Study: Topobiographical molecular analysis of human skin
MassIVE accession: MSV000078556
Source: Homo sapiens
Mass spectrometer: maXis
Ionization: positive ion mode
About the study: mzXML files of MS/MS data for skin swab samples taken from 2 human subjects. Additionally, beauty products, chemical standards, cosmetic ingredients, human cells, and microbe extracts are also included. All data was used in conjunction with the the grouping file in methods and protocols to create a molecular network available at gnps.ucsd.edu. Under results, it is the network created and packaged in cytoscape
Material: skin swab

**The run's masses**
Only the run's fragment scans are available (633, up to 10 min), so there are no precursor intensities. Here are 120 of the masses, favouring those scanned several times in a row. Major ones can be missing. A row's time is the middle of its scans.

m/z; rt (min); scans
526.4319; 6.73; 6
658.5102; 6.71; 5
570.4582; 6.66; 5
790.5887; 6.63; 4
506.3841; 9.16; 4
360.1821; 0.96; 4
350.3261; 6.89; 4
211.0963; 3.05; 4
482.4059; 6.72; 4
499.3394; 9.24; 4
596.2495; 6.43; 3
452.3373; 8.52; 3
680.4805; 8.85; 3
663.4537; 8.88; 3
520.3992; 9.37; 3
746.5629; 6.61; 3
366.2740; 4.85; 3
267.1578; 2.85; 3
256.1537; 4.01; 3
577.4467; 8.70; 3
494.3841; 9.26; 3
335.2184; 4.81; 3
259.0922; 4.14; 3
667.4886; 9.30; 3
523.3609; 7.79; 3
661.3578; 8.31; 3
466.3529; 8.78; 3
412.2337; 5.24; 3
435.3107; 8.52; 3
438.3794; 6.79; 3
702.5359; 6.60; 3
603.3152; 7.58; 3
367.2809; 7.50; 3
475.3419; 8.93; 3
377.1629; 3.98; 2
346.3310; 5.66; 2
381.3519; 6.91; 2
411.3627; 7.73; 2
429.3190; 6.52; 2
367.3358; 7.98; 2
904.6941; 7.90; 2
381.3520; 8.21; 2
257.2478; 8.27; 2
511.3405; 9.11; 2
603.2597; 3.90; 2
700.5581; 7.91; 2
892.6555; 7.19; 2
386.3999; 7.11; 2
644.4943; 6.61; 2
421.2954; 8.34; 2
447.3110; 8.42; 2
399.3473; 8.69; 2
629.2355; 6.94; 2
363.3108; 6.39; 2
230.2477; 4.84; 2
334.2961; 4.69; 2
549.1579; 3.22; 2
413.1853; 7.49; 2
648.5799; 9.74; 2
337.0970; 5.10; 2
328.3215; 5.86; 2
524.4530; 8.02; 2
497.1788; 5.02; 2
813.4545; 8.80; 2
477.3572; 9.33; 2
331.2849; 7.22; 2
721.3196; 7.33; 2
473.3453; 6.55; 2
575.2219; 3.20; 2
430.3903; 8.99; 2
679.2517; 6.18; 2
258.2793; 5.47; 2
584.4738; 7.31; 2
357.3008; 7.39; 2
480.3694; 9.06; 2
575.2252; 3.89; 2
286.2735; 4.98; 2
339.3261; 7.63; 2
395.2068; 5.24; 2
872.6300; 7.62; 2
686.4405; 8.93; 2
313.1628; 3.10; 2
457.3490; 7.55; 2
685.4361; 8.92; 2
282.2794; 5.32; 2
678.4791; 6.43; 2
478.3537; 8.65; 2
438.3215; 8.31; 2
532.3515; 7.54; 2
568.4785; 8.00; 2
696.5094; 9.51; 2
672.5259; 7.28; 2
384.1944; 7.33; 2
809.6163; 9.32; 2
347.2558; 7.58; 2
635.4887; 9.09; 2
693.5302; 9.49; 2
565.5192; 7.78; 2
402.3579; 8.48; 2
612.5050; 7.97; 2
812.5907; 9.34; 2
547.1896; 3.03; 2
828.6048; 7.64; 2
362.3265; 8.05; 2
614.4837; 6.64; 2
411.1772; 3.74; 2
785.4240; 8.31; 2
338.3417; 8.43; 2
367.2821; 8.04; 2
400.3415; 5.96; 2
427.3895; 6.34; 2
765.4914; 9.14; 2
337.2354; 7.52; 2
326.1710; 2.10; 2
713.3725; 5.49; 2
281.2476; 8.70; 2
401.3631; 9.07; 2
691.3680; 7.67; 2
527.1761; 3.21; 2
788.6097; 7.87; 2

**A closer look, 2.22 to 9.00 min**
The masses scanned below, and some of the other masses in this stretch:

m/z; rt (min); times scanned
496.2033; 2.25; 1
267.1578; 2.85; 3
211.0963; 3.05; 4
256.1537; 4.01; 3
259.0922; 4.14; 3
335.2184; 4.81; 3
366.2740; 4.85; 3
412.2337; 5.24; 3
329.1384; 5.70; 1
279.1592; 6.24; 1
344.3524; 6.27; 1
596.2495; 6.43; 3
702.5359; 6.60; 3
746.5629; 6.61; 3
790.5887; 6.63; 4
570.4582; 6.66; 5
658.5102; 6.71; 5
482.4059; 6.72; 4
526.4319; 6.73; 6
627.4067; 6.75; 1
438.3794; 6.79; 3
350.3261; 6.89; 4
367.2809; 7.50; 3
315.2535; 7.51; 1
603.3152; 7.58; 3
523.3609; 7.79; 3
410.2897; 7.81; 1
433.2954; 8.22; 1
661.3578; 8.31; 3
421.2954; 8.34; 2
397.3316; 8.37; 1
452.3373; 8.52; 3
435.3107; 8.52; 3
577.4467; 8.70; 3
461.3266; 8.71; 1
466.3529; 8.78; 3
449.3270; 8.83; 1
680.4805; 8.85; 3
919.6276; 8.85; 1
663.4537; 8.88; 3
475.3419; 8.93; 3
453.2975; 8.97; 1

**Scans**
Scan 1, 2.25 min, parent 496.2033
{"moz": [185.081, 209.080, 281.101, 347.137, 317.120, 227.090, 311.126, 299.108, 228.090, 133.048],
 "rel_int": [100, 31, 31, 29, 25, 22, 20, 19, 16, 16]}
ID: The ion is C20H34NO13+.
Peak formulas, by exact mass:
317.120: C14H21O8+
299.108: C14H19O7+
227.090: C11H15O5+
209.080: C11H13O4+
185.081: C9H13O4+
133.048: C5H9O4+

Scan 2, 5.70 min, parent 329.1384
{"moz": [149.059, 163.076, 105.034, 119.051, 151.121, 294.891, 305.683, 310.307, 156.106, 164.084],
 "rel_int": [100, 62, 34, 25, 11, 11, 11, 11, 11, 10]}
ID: The ion is C19H21O5+.
Peak formulas, by exact mass:
163.076: C10H11O2+
149.059: C9H9O2+
105.034: C7H5O+

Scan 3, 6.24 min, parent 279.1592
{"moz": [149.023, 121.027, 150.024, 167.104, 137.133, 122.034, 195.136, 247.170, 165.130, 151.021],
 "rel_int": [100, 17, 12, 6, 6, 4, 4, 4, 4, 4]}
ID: Likely formula C16H22O4 ([M+H]+, ion C16H23O4+).
Peak formulas, by exact mass:
195.136: C12H19O2+
167.104: C10H15O2+
149.023: C8H5O3+
137.133: C10H17+
121.027: C7H5O2+
Candidates for C16H22O4 [M+H]+, with the chance of each:
0.07 Dibutyl phthalate, CCCCOC(=O)c1ccccc1C(=O)OCCCC
0.06 Diisobutyl phthalate, CC(C)COC(=O)c1ccccc1C(=O)OCC(C)C
0.04 Octyl hydrogen phthalate, CCCCCCCCOC(=O)c1ccccc1C(=O)O
0.03 Butyl isobutyl phthalate, CCCCOC(=O)c1ccccc1C(=O)OCC(C)C
0.80 something else

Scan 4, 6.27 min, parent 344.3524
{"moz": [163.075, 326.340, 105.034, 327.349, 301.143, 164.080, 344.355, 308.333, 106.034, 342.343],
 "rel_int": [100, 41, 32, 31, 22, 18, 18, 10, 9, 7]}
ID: Tentative composition C21H46NO2+.

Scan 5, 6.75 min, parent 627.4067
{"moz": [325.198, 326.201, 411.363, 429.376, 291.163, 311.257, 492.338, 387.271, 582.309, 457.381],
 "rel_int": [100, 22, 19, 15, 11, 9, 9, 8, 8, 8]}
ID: Tentatively dibutyl 2-butoxybutanedioate, CCCCOC(=O)CC(OCCCC)C(=O)OCCCC (C16H30O5, [2M+Na]+). Another ion of the same compound would help confirm this.
Peak formulas, by exact mass:
457.381: C27H53O5+
411.363: C29H47O+

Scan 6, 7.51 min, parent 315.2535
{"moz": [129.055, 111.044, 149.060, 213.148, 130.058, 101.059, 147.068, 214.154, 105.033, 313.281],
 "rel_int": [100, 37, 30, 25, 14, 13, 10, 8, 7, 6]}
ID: Likely formula C18H34O4 ([M+H]+, ion C18H35O4+).
Peak formulas, by exact mass:
213.148: C12H21O3+
129.055: C6H9O3+
111.044: C6H7O2+
105.033: C7H5O+
101.059: C5H9O2+
Candidates for C18H34O4 [M+H]+, with the chance of each:
0.41 dihexyl hexanedioate, CCCCCCOC(=O)CCCCC(=O)OCCCCCC
0.59 something else

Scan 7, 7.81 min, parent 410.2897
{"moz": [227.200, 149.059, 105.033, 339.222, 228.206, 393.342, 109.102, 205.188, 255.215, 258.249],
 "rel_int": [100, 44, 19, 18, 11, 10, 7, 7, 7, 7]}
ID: Tentative composition C23H40NO5+.
Peak formulas, by exact mass:
227.200: C14H27O2+
149.059: C9H9O2+
109.102: C8H13+
105.033: C7H5O+

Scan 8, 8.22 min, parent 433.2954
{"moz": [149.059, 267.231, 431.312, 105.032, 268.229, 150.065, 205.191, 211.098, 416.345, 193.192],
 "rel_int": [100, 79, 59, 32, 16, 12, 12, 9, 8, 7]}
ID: Tentative composition C26H41O5+. Another ion of the same compound would help confirm this.
Peak formulas, by exact mass:
267.231: C17H31O2+
211.098: C11H15O4+
193.192: C14H25+
149.059: C9H9O2+
105.032: C7H5O+

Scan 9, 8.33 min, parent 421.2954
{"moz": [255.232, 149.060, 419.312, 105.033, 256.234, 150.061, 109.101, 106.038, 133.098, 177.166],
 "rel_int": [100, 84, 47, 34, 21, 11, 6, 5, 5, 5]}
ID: The ion is C25H41O5+. Another ion of the same compound would help confirm this.
Peak formulas, by exact mass:
255.232: C16H31O2+
149.060: C9H9O2+
109.101: C8H13+
105.033: C7H5O+

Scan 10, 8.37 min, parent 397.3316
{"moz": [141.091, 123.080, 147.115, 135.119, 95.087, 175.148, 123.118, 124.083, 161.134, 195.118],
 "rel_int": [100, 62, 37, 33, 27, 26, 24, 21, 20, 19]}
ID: Tentative composition C24H45O4+.

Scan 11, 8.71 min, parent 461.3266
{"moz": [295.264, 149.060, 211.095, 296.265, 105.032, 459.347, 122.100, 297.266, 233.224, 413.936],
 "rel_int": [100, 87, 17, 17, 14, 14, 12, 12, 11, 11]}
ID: Tentative composition C28H45O5+.
Peak formulas, by exact mass:
295.264: C19H35O2+
233.224: C17H29+
211.095: C11H15O4+
149.060: C9H9O2+
105.032: C7H5O+

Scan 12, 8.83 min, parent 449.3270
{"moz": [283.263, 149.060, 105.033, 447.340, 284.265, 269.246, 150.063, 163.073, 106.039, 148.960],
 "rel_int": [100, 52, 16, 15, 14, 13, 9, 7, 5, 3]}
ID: Likely 2-(2-hexadecanoyloxyethoxy)ethyl benzoate, CCCCCCCCCCCCCCCC(=O)OCCOCCOC(=O)c1ccccc1 or a close isomer (C27H44O5, [M+H]+).
Peak formulas, by exact mass:
283.263: C18H35O2+
269.246: C17H33O2+
163.073: C10H11O2+
149.060: C9H9O2+
105.033: C7H5O+

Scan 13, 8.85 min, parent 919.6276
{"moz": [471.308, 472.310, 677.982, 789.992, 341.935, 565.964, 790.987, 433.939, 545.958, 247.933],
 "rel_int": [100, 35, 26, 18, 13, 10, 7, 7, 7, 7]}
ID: Appears at about the same time as scan 12, and the two masses fit one molecule, C27H44O5, as [M+H]+ there and [2M+Na]+ here. [2M+Na]+ of C27H44O5; a weak lead is 2-(2-hexadecanoyloxyethoxy)ethyl benzoate, CCCCCCCCCCCCCCCC(=O)OCCOCCOC(=O)c1ccccc1 or something close to it. Likely class: Benzene and substituted derivatives. Another ion of the same compound would help confirm this.

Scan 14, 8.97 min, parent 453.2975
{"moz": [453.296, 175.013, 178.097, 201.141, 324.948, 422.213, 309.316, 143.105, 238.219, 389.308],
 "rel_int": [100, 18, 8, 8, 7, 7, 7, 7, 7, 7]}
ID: The ion is C27H42NaO4+. Another ion of the same compound would help confirm this.

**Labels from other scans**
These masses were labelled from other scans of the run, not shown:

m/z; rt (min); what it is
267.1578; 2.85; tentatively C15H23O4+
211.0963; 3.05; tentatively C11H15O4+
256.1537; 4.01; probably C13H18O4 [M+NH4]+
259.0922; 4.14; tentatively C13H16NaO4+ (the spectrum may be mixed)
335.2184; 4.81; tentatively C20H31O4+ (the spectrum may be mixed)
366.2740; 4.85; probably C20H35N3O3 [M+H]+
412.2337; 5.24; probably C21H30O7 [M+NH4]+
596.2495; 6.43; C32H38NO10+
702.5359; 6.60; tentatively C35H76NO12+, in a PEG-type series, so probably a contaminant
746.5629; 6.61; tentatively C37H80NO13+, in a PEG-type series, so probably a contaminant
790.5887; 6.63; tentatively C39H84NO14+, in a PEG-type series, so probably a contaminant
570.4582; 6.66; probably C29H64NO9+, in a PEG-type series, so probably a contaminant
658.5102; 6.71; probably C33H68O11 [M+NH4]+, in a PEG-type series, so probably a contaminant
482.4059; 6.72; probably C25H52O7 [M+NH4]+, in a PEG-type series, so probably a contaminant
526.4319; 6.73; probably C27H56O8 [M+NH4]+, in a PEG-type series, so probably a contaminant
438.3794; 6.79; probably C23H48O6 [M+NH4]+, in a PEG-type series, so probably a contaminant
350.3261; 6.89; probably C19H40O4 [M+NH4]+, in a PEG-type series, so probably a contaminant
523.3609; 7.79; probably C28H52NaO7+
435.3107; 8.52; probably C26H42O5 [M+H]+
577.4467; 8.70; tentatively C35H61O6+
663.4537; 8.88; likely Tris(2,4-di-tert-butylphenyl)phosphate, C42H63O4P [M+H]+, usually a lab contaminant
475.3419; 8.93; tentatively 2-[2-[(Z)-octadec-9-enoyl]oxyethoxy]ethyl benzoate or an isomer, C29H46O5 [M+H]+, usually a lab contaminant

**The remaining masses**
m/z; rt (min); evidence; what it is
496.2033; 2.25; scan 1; C20H34NO13+
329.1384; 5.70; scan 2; C19H21O5+
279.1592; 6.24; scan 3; probably C16H22O4 [M+H]+
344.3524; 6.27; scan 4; tentatively C21H46NO2+
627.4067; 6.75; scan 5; tentatively dibutyl 2-butoxybutanedioate, C16H30O5 [2M+Na]+, usually a lab contaminant
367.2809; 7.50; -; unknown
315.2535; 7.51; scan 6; probably C18H34O4 [M+H]+
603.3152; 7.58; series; probably an ethoxylated polymer, one of a series with steps of C2H4O
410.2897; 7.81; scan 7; tentatively C23H40NO5+
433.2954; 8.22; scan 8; tentatively C26H41O5+
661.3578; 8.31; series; probably an ethoxylated polymer, one of a series with steps of C2H4O
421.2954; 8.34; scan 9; probably C25H41O5+
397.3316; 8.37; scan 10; tentatively C24H45O4+
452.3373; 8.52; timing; probably [M+NH4]+ of the molecule that gives 435.3107 (C26H42O5)
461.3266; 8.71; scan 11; tentatively C28H45O5+
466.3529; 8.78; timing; probably [M+NH4]+ of the molecule that gives 449.3270 (likely 2-(2-hexadecanoyloxyethoxy)ethyl benzoate or an isomer), usually a lab contaminant
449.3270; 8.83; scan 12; likely 2-(2-hexadecanoyloxyethoxy)ethyl benzoate or an isomer, C27H44O5 [M+H]+, usually a lab contaminant
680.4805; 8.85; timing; probably [M+NH4]+ of the molecule that gives 663.4537 (likely Tris(2,4-di-tert-butylphenyl)phosphate), usually a lab contaminant
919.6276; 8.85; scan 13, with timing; probably [2M+Na]+ of the molecule that gives 449.3270 (likely 2-(2-hexadecanoyloxyethoxy)ethyl benzoate or an isomer), usually a lab contaminant
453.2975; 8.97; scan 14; probably C27H42NaO4+

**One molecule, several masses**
- At 8.52 min, 2 masses probably come from one molecule, C26H42O5: 435.3107 [M+H]+ and 452.3373 [M+NH4]+.
- At 8.83 min, 3 masses probably come from one molecule, likely 2-(2-hexadecanoyloxyethoxy)ethyl benzoate or an isomer (C27H44O5), usually a lab contaminant: 449.3270 [M+H]+, 466.3529 [M+NH4]+ and 919.6276 [2M+Na]+.
- At 8.88 min, 2 masses probably come from one molecule, likely Tris(2,4-di-tert-butylphenyl)phosphate (C42H63O4P), usually a lab contaminant: 663.4537 [M+H]+ and 680.4805 [M+NH4]+.